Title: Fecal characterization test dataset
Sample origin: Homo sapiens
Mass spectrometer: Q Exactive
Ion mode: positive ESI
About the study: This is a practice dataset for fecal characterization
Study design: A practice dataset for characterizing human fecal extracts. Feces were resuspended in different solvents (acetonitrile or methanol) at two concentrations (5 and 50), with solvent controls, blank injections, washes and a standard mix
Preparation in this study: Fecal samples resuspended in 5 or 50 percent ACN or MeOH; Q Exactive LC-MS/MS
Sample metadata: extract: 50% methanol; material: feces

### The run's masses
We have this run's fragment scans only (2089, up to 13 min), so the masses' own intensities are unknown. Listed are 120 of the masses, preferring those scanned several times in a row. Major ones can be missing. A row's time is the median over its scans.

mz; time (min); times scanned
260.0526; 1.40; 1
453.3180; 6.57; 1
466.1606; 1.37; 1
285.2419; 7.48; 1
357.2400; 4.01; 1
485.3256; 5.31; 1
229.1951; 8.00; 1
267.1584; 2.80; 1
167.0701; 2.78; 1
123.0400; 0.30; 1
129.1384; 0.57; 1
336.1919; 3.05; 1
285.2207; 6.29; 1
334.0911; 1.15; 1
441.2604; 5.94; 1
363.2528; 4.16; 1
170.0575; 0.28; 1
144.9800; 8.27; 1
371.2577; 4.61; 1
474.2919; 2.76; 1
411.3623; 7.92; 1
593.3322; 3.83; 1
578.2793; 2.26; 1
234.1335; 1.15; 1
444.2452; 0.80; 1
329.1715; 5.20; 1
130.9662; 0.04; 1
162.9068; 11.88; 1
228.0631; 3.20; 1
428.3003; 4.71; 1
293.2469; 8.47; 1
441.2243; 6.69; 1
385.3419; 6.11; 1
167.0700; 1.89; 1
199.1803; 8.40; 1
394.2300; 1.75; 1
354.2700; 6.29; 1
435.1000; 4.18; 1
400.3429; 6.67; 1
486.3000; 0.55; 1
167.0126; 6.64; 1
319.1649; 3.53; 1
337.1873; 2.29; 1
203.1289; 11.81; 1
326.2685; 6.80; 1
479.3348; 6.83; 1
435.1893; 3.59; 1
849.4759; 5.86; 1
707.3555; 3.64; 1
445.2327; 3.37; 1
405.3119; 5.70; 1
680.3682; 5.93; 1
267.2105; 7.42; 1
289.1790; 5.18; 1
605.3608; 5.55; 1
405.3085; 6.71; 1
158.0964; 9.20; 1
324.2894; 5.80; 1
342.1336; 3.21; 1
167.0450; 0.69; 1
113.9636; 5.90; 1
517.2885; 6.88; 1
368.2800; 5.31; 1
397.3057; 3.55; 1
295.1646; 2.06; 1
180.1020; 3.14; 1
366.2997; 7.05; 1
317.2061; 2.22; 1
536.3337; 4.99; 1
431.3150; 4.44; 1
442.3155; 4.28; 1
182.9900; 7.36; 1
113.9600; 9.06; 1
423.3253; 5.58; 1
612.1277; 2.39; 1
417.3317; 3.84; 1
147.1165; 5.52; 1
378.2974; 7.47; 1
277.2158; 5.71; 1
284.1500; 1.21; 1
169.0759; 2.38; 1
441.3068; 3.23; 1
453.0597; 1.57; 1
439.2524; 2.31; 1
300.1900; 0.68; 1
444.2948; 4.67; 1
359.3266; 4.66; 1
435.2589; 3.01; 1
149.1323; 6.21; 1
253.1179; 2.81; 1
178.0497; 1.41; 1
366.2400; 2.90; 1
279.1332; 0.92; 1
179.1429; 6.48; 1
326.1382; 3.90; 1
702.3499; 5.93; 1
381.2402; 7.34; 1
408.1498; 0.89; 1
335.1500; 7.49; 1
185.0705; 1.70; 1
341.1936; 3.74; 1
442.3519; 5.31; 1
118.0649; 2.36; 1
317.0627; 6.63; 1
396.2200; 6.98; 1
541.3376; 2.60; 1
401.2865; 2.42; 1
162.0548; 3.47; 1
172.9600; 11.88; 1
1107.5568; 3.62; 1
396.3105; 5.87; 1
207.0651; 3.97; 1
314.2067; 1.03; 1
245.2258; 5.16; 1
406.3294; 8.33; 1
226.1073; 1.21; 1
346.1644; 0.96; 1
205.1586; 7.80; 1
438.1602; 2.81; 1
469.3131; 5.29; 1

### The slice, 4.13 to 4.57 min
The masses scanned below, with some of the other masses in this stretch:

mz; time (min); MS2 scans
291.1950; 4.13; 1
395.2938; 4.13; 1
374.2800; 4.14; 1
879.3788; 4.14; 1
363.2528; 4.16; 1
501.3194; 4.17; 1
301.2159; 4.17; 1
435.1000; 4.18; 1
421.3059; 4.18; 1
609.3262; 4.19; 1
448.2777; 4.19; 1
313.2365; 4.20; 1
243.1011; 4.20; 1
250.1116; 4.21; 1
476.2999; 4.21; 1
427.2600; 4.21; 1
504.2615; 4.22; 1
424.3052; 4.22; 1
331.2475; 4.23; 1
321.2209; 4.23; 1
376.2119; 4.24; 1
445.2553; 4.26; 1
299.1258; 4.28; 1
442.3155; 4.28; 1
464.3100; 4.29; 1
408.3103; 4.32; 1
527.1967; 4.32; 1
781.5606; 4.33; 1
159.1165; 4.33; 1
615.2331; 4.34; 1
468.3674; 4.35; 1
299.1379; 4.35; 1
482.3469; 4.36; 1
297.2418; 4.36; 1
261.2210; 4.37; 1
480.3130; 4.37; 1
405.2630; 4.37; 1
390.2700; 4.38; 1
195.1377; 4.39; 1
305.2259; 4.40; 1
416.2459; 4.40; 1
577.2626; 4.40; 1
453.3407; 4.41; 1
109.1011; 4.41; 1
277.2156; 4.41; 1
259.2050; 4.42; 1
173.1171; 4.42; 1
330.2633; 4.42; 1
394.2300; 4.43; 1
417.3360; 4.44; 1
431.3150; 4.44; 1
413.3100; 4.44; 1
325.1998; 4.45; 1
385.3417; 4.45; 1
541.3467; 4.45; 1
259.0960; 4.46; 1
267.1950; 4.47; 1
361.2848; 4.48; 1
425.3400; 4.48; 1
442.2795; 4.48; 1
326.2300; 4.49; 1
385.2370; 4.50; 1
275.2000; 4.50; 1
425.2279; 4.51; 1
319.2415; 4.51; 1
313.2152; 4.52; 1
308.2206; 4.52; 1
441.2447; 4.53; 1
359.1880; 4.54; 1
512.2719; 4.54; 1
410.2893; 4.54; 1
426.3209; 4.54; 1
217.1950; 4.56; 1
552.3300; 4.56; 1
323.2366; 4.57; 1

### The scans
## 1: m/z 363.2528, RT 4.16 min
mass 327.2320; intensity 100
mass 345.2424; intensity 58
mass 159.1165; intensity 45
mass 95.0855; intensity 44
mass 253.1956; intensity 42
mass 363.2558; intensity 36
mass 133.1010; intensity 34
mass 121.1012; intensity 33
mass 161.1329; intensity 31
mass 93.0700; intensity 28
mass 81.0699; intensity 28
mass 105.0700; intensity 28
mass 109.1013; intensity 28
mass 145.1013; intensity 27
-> Mass differences fit H2O to 345.2424, 2 H2O to 327.2320. Small ions: 161.1329 C12H17+, 159.1165 C12H15+, 145.1013 C11H13+, 133.1010 C10H13+, 121.1012 C9H13+, 109.1013 C8H13+, 105.0700 C8H9+, 95.0855 C7H11+, 93.0700 C7H9+, 81.0699 C6H9+.

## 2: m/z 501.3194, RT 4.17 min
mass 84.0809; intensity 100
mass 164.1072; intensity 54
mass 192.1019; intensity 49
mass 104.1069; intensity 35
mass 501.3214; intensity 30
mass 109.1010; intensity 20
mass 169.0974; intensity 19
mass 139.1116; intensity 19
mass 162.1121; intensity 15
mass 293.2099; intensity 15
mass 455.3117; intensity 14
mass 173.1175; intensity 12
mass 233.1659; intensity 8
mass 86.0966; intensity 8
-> Small ions: 173.1175 C9H17O3+, 169.0974 C8H13N2O2+, 164.1072 C10H14NO+, 162.1121 C7H16NO3+, 139.1116 C9H15O+, 109.1010 C8H13+, 104.1069 C5H14NO+, 86.0966 C5H12N+, 84.0809 C5H10N+.

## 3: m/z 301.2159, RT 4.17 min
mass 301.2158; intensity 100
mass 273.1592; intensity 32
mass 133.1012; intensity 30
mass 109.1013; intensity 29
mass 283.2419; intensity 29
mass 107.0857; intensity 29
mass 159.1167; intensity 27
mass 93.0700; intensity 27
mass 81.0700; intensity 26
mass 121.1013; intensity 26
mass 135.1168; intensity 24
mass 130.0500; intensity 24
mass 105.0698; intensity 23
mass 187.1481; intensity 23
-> Small ions: 159.1167 C12H15+, 135.1168 C10H15+, 133.1012 C10H13+, 121.1013 C9H13+, 109.1013 C8H13+, 107.0857 C8H11+, 105.0698 C8H9+, 93.0700 C7H9+, 81.0700 C6H9+.

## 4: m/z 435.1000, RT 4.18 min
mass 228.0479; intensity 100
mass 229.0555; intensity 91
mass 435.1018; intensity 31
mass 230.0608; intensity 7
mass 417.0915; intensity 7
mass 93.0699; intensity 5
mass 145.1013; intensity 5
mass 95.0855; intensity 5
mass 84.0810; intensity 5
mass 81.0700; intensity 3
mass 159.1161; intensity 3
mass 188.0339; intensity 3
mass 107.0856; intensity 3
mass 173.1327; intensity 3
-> Candidate ion formulas, none certain: C23H19N2O5S+ 0.74. Top candidate: [M+H]+ of C23H18N2O5S. Under C23H19N2O5S+: assigned ions: 417.0915 C23H17N2O4S+, 228.0479 C13H10NOS+, 145.1013 C11H13+, 95.0855 C7H11+, 93.0699 C7H9+, 84.0810 C5H10N+.

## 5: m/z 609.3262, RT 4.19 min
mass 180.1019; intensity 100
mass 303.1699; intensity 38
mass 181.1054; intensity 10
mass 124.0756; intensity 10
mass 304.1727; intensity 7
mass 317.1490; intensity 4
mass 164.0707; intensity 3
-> Ion formula probably C33H45N4O7+. Likely class: Tetrapyrroles and derivatives.
Annotated peaks:
  303.1699: C17H23N2O3+
  180.1019: C10H14NO2+
  124.0756: C7H10NO+

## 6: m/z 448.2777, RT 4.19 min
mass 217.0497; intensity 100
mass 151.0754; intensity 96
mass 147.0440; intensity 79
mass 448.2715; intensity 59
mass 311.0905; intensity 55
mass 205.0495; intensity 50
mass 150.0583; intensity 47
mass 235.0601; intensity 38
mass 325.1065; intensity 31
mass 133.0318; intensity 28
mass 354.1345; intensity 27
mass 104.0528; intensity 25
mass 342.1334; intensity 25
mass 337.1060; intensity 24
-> Not annotated.

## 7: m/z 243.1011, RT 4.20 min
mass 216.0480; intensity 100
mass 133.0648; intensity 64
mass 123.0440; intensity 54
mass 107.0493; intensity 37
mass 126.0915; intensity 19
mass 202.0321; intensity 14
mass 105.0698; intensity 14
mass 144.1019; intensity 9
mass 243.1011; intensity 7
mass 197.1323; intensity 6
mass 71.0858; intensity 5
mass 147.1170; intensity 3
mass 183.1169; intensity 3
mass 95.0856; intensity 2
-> Likely Equol, Oc1ccc(C2COc3cc(O)ccc3C2)cc1 (C15H14O3, [M+H]+).
Structure candidates for C15H14O3 [M+H]+, most likely first:
  Equol, Oc1ccc(C2COc3cc(O)ccc3C2)cc1 (82%)
  other (18%)
Annotated peaks:
  243.1011: precursor
  133.0648: C9H9O+
  123.0440: C7H7O2+
  107.0493: C7H7O+ hydroxybenzyl
  105.0698: C8H9+

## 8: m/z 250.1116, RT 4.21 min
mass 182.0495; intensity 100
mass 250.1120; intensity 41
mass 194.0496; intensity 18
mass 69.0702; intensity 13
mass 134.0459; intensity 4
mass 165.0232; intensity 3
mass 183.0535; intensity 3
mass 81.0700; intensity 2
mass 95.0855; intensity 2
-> [M+H]+ of C11H15N5S; best candidate, uncertain: N-(3-methylbut-2-enyl)-2-methylsulfanyl-7H-purin-6-amine, CSc1nc(NCC=C(C)C)c2[nH]cnc2n1.
Structure candidates for C11H15N5S [M+H]+, most likely first:
  N-(3-methylbut-2-enyl)-2-methylsulfanyl-7H-purin-6-amine, CSc1nc(NCC=C(C)C)c2[nH]cnc2n1 (61%)
  other (39%)
Annotated peaks:
  250.1120: precursor
  194.0496: C7H8N5S+ loss of C4H8
  182.0495: C6H8N5S+ loss of C5H8
  69.0702: C5H9+

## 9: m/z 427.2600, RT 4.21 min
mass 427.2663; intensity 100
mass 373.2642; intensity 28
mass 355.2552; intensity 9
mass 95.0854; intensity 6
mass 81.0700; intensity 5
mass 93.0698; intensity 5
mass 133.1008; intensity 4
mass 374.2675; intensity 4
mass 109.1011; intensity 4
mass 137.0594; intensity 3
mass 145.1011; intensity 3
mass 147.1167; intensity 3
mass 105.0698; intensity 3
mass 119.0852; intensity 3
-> Small ions: 147.1167 C11H15+, 145.1011 C11H13+, 133.1008 C10H13+, 119.0852 C9H11+, 109.1011 C8H13+, 105.0698 C8H9+, 95.0854 C7H11+, 93.0698 C7H9+, 81.0700 C6H9+.

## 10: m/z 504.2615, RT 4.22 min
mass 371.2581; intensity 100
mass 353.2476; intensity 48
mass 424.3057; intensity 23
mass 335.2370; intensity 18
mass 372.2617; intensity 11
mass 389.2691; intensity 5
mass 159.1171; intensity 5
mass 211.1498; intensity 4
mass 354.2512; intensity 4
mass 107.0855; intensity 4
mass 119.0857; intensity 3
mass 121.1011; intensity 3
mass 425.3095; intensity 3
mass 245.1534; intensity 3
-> Ion formula probably C24H42NO8S+.

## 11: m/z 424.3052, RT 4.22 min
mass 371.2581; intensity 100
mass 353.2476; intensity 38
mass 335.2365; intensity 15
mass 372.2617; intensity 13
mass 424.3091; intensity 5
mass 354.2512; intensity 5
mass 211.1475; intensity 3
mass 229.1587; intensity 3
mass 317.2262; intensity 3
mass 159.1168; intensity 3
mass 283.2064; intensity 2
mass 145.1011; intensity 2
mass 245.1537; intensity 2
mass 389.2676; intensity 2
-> Likely 3-Dehydrocholic acid, CC(CCC(=O)O)C1CCC2C3C(O)CC4CC(=O)CCC4(C)C3CC(O)C12C or a close isomer (C24H38O5, [M+NH4]+). Likely class: Steroids and steroid derivatives.
Structure candidates for C24H38O5 [M+NH4]+, most likely first:
  3-Dehydrocholic acid, CC(CCC(=O)O)C1CCC2C3C(O)CC4CC(=O)CCC4(C)C3CC(O)C12C (39%)
  other (61%)
Annotated peaks:
  424.3091: precursor
  371.2581: C24H35O3+ loss of 2 H2O + NH3
  353.2476: C24H33O2+
  335.2365: C24H31O+

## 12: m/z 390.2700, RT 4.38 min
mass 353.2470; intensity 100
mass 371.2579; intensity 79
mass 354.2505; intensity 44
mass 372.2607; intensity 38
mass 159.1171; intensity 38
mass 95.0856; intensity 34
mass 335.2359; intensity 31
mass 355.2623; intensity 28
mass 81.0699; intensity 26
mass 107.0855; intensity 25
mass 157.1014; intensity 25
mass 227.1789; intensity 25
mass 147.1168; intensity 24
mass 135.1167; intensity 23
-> [M+H-2H2O]+ of C24H40O6; a weak lead is CC(CCC(=O)O)C1CCC2C3C(O)C(O)C4CC(O)CCC4(C)C3CC(O)C12C or something close to it. The selected precursor is its M+1 isotope peak.

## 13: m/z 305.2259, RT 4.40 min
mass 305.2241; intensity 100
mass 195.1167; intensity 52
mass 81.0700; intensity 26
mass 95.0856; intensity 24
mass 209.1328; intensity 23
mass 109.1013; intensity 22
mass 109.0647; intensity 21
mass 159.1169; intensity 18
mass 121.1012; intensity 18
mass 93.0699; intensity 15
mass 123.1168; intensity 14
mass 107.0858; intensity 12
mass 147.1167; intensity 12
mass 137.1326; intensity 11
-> Candidate ion formulas, none certain: C23H29+ 0.63. Under C23H29+: assigned product ions: 209.1328 C16H17+, 195.1167 C15H15+, 159.1169 C12H15+, 147.1167 C11H15+, 137.1326 C10H17+, 123.1168 C9H15+, 121.1012 C9H13+, 109.1013 C8H13+, 107.0858 C8H11+, 95.0856 C7H11+, 93.0699 C7H9+, 81.0700 C6H9+.

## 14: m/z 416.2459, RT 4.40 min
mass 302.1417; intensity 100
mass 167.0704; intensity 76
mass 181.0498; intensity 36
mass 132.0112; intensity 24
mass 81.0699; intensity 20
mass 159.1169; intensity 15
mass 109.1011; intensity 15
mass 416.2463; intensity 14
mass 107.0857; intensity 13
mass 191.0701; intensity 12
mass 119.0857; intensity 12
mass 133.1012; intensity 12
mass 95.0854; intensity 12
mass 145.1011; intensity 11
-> Candidate ion formulas, none certain: C21H38NO5S+ 0.73. Top candidate: [M+H]+ of C21H37NO5S. Under C21H38NO5S+: fragments: 302.1417 C14H24NO4S+, 191.0701 C11H11O3+, 181.0498 C9H9O4+, 167.0704 C9H11O3+, 159.1169 C12H15+, 145.1011 C11H13+, 133.1012 C10H13+, 132.0112 C4H6NO2S+, 119.0857 C9H11+, 109.1011 C8H13+, 107.0857 C8H11+, 95.0854 C7H11+, 81.0699 C6H9+.

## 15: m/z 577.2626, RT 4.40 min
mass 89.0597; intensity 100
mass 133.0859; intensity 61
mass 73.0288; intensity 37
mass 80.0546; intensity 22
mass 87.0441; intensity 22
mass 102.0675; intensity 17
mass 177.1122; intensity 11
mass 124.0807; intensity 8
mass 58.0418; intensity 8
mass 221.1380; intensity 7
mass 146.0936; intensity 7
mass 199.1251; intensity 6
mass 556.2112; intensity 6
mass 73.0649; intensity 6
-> Small ions: 133.0859 C6H13O3+, 89.0597 C4H9O2+, 87.0441 C4H7O2+, 73.0649 C4H9O+, 73.0288 C3H5O2+.

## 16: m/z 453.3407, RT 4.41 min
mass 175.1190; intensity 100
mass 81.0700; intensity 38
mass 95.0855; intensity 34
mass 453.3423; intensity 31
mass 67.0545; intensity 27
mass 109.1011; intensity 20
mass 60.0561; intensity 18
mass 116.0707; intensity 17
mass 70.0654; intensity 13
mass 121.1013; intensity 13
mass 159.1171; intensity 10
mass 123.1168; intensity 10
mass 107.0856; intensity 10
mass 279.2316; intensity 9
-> Small ions: 159.1171 C12H15+, 123.1168 C9H15+, 121.1013 C9H13+, 116.0707 C5H10NO2+, 109.1011 C8H13+, 107.0856 C8H11+, 95.0855 C7H11+, 81.0700 C6H9+, 70.0654 C4H8N+, 67.0545 C5H7+.

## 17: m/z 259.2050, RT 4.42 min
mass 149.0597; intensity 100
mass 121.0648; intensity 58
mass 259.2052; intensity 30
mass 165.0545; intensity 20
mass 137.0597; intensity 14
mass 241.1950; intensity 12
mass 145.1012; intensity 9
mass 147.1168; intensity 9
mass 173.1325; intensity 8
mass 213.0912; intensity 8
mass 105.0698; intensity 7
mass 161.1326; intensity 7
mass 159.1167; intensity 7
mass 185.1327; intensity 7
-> Ion formula probably C18H27O+. Some main peaks are unassigned, so the spectrum may be mixed.

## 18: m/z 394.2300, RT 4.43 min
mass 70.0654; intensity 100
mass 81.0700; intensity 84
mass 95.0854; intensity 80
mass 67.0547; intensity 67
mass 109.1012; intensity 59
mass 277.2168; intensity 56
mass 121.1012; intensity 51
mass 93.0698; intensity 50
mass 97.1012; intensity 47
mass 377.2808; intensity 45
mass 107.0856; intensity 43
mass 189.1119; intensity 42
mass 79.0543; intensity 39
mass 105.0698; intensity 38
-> Small ions: 121.1012 C9H13+, 109.1012 C8H13+, 107.0856 C8H11+, 105.0698 C8H9+, 97.1012 C7H13+, 95.0854 C7H11+, 93.0698 C7H9+, 81.0700 C6H9+, 79.0543 C6H7+, 70.0654 C4H8N+, 67.0547 C5H7+.

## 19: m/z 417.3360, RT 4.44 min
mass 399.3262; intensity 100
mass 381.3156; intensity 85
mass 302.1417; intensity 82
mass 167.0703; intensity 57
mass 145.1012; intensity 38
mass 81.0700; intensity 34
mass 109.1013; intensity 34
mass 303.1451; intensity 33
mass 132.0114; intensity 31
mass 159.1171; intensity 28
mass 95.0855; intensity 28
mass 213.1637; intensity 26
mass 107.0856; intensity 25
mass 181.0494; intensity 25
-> [M+H-2H2O]+ of C27H48O5; a weak lead is 5beta-Bufol, CC(CCCC(C)(O)CO)C1CCC2C3C(O)CC4CC(O)CCC4(C)C3CC(O)C12C or something close to it. Likely class: Steroids and steroid derivatives.
Annotated peaks:
  399.3262: C27H43O2+ loss of H2O
  381.3156: C27H41O+ loss of 2 H2O
  213.1637: C16H21+
  167.0703: C9H11O3+
  159.1171: C12H15+
  145.1012: C11H13+
  109.1013: C8H13+
  107.0856: C8H11+
  95.0855: C7H11+
  81.0700: C6H9+

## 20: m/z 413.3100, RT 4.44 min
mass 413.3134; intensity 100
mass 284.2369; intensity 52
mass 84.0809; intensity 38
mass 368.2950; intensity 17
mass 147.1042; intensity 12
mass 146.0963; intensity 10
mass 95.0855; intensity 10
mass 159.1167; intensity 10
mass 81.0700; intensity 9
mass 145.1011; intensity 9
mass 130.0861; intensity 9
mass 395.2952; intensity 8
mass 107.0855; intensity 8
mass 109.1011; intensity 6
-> Small ions: 159.1167 C12H15+, 146.0963 C10H12N+, 145.1011 C11H13+, 130.0861 C6H12NO2+, 109.1011 C8H13+, 107.0855 C8H11+, 95.0855 C7H11+, 84.0809 C5H10N+, 81.0700 C6H9+.

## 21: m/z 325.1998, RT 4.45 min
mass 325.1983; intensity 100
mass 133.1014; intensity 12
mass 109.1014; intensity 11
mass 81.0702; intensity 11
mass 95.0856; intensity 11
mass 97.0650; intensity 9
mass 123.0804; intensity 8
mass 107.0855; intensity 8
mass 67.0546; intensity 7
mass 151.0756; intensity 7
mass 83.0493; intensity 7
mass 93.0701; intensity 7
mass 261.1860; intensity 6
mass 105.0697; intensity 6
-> Small ions: 151.0756 C9H11O2+, 133.1014 C10H13+, 123.0804 C8H11O+, 109.1014 C8H13+, 107.0855 C8H11+, 105.0697 C8H9+, 97.0650 C6H9O+, 95.0856 C7H11+, 93.0701 C7H9+, 83.0493 C5H7O+, 81.0702 C6H9+, 67.0546 C5H7+.

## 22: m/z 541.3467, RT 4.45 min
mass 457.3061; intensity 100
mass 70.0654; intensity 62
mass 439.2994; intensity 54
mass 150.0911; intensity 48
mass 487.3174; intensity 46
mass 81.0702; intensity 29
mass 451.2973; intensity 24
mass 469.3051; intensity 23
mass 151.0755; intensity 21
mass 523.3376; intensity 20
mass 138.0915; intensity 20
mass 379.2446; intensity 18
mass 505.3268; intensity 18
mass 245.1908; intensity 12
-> Ion formula probably C28H49N2O8+.
Annotated peaks:
  523.3376: C28H47N2O7+ loss of H2O
  505.3268: C28H45N2O6+ loss of 2 H2O
  487.3174: C28H43N2O5+ loss of 3 H2O
  469.3051: C28H41N2O4+
  457.3061: C27H41N2O4+
  379.2446: C17H35N2O7+
  245.1908: C17H25O+
  151.0755: C9H11O2+
  150.0911: C9H12NO+
  138.0915: C8H12NO+
  81.0702: C6H9+
  70.0654: C4H8N+

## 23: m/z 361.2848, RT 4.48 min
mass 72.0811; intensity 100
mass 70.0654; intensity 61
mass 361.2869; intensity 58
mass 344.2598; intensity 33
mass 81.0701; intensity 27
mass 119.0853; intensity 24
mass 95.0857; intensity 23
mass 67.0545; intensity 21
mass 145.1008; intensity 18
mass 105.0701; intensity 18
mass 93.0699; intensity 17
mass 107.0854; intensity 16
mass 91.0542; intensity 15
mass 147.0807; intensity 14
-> The ion is C22H37N2O2+. A better scan would help confirm this.
Annotated peaks:
  361.2869: precursor
  147.0807: C10H11O+
  145.1008: C11H13+
  119.0853: C9H11+
  107.0854: C8H11+
  105.0701: C8H9+
  95.0857: C7H11+
  93.0699: C7H9+
  91.0542: C7H7+
  81.0701: C6H9+
  72.0811: C4H10N+
  70.0654: C4H8N+
  67.0545: C5H7+

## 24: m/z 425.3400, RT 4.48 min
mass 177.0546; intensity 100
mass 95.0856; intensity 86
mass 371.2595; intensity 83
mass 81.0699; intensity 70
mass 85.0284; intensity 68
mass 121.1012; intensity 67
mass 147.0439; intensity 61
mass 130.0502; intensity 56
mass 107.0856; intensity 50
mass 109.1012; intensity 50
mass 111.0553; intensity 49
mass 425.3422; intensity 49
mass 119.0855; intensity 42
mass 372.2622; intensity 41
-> Small ions: 130.0502 C5H8NO3+, 121.1012 C9H13+, 119.0855 C9H11+, 111.0553 C5H7N2O+, 109.1012 C8H13+, 107.0856 C8H11+, 95.0856 C7H11+, 85.0284 C4H5O2+, 81.0699 C6H9+.

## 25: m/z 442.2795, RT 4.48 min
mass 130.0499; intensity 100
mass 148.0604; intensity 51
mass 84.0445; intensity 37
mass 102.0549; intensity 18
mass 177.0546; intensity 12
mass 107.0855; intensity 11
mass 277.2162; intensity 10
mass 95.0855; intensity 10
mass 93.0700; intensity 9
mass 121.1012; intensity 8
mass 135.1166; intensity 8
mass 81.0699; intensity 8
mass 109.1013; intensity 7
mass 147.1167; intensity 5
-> C23H40NO7+; most likely C23H39NO7 as [M+H]+. No structure assigned. Likely class: Carboxylic acids and derivatives.
Annotated peaks:
  277.2162: C18H29O2+
  177.0546: C10H9O3+
  148.0604: C5H10NO4+
  147.1167: C11H15+
  135.1166: C10H15+
  130.0499: C5H8NO3+
  121.1012: C9H13+
  109.1013: C8H13+
  107.0855: C8H11+
  102.0549: C4H8NO2+
  95.0855: C7H11+
  93.0700: C7H9+
  84.0445: C4H6NO+
  81.0699: C6H9+

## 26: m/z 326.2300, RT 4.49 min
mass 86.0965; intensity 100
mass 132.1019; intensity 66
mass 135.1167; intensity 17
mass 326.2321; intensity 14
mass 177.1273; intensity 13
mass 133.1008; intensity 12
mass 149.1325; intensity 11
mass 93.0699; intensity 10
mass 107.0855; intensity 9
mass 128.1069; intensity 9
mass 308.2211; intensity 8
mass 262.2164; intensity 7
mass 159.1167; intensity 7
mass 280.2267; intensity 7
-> Small ions: 132.1019 C6H14NO2+, 128.1069 C7H14NO+, 107.0855 C8H11+, 93.0699 C7H9+, 86.0965 C5H12N+. Candidate ion formulas, none certain: C16H33NNaO4+ 0.18.

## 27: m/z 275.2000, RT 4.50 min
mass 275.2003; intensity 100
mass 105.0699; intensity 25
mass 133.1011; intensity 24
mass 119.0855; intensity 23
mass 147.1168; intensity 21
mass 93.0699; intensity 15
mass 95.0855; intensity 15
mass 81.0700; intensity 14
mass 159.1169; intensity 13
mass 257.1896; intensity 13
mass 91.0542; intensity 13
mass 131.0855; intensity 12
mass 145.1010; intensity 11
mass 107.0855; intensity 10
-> The ion is C18H27O2+.
Annotated peaks:
  275.2003: precursor
  257.1896: C18H25O+ loss of H2O
  159.1169: C12H15+
  147.1168: C11H15+
  145.1010: C11H13+
  133.1011: C10H13+
  131.0855: C10H11+
  119.0855: C9H11+
  107.0855: C8H11+
  105.0699: C8H9+
  95.0855: C7H11+
  93.0699: C7H9+
  91.0542: C7H7+
  81.0700: C6H9+

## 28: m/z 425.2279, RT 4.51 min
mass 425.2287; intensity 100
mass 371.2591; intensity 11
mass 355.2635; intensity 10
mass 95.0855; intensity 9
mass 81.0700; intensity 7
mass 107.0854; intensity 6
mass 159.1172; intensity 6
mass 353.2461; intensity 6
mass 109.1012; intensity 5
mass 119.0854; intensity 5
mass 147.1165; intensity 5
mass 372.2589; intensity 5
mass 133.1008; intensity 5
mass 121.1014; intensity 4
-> Small ions: 159.1172 C12H15+, 147.1165 C11H15+, 133.1008 C10H13+, 121.1014 C9H13+, 119.0854 C9H11+, 109.1012 C8H13+, 107.0854 C8H11+, 95.0855 C7H11+, 81.0700 C6H9+.

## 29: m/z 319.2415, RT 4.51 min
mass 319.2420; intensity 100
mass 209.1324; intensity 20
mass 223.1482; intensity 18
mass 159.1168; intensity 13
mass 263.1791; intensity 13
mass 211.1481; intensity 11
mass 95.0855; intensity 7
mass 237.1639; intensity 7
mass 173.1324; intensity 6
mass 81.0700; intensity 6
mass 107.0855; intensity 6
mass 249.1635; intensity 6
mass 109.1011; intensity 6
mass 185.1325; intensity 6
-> Ion formula probably C24H31+.
Annotated peaks:
  319.2420: precursor
  263.1791: C20H23+ loss of C4H8
  249.1635: C19H21+ loss of C5H10
  237.1639: C18H21+ loss of C6H10
  223.1482: C17H19+ loss of C7H12
  211.1481: C16H19+
  209.1324: C16H17+
  185.1325: C14H17+
  173.1324: C13H17+
  159.1168: C12H15+
  109.1011: C8H13+
  107.0855: C8H11+
  95.0855: C7H11+
  81.0700: C6H9+

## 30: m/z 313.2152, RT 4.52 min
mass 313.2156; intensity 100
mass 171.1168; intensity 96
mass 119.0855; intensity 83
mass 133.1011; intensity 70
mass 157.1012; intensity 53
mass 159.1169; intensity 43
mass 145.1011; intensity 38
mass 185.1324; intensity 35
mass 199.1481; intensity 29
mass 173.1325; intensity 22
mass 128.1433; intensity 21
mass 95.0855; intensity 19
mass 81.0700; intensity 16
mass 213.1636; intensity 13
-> Ion formula probably C21H29O2+.
Annotated peaks:
  313.2156: precursor
  213.1636: C16H21+
  199.1481: C15H19+
  185.1324: C14H17+
  173.1325: C13H17+
  171.1168: C13H15+
  159.1169: C12H15+
  157.1012: C12H13+
  145.1011: C11H13+
  133.1011: C10H13+
  119.0855: C9H11+
  95.0855: C7H11+
  81.0700: C6H9+

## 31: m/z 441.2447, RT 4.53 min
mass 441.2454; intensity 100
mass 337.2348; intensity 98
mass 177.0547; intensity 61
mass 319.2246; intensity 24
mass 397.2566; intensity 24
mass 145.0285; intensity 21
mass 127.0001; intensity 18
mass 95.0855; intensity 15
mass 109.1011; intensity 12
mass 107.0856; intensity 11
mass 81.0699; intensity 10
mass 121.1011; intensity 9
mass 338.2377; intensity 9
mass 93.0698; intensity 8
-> C21H38NaO8+; most likely C21H38O8 as [M+Na]+. No structure assigned.
Annotated peaks:
  441.2454: precursor
  397.2566: C20H38NaO6+ loss of CO2
  337.2348: C18H34NaO4+
  319.2246: C18H32NaO3+
  177.0547: C10H9O3+
  145.0285: C9H5O2+
  127.0001: C3H4NaO4+
  121.1011: C9H13+
  109.1011: C8H13+
  107.0856: C8H11+
  95.0855: C7H11+
  93.0698: C7H9+
  81.0699: C6H9+

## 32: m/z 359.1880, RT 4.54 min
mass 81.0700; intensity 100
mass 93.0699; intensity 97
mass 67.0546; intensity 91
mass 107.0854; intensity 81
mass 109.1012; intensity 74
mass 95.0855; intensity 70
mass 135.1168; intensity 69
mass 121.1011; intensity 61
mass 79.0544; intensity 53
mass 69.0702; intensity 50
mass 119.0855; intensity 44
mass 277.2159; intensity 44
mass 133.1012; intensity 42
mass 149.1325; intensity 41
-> Small ions: 149.1325 C11H17+, 135.1168 C10H15+, 133.1012 C10H13+, 121.1011 C9H13+, 119.0855 C9H11+, 109.1012 C8H13+, 107.0854 C8H11+, 95.0855 C7H11+, 93.0699 C7H9+, 81.0700 C6H9+, 79.0544 C6H7+, 69.0702 C5H9+, 67.0546 C5H7+. Candidate ion formulas, none certain: C18H31O5S+ 0.33; C21H28ClN2O+ 0.12.

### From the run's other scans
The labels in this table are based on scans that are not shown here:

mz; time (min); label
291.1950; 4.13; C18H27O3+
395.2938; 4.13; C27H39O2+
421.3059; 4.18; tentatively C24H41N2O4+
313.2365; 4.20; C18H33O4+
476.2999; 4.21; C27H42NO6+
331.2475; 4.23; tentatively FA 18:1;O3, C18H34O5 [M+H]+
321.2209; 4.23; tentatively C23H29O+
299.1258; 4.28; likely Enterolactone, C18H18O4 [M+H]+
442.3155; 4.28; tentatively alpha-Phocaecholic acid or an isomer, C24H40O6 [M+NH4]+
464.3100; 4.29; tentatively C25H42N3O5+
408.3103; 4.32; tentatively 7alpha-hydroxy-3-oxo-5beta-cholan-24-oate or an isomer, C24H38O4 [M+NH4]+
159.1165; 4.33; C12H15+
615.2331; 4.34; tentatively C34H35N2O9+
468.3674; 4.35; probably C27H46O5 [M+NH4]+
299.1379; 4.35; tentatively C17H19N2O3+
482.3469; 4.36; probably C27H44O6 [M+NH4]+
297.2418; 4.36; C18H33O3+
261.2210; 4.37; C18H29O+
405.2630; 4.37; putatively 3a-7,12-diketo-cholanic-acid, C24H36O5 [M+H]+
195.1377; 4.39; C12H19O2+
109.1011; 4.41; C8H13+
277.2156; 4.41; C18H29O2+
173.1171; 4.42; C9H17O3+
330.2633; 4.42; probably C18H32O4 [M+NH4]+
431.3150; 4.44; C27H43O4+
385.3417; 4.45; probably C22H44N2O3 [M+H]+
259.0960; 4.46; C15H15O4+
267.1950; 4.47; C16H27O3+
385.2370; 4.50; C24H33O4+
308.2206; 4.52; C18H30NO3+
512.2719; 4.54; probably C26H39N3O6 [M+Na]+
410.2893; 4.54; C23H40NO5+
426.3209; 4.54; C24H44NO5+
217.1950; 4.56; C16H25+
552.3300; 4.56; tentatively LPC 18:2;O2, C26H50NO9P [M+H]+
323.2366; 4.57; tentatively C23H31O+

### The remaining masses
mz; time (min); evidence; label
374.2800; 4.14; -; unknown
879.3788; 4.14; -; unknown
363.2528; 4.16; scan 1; unknown
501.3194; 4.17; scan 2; unknown
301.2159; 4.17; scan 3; unknown
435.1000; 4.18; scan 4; unknown
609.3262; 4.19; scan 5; tentatively C33H45N4O7+
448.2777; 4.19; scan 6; unknown
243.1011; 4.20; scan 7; likely Equol, C15H14O3 [M+H]+
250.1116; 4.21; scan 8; tentatively N-(3-methylbut-2-enyl)-2-methylsulfanyl-7H-purin-6-amine, C11H15N5S [M+H]+
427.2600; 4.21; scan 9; unknown
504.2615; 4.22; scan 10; tentatively C24H42NO8S+
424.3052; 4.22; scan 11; likely 3-Dehydrocholic acid or an isomer, C24H38O5 [M+NH4]+
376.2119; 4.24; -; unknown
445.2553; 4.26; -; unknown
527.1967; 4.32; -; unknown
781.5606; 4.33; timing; probably [2M+H]+ of the molecule that gives 408.3103 (tentatively 7alpha-hydroxy-3-oxo-5beta-cholan-24-oate or an isomer)
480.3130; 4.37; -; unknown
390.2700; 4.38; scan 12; perhaps an isotope peak of C24H37O4+
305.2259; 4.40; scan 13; unknown
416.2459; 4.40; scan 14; unknown
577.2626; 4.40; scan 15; unknown
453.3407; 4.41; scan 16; unknown
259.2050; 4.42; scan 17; tentatively C18H27O+ (the spectrum may be mixed)
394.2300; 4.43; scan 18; unknown
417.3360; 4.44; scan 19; tentatively 5beta-Bufol or an isomer, C27H48O5 [M+H-2H2O]+
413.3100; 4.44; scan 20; unknown
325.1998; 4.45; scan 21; unknown
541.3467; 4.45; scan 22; tentatively C28H49N2O8+
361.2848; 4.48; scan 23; probably C22H37N2O2+
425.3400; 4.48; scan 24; unknown
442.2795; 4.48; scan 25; probably C23H39NO7 [M+H]+
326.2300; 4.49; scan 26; unknown
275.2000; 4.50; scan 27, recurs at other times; C18H27O2+ (perhaps background, or a peak's tail)
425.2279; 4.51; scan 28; unknown
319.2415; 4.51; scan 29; tentatively C24H31+
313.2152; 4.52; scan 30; tentatively C21H29O2+
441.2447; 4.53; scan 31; probably C21H38O8 [M+Na]+
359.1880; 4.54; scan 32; unknown

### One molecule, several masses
- At 4.32 min, 2 masses probably come from one molecule, tentatively 7alpha-hydroxy-3-oxo-5beta-cholan-24-oate or an isomer (C24H38O4): 408.3103 [M+NH4]+ and 781.5606 [2M+H]+.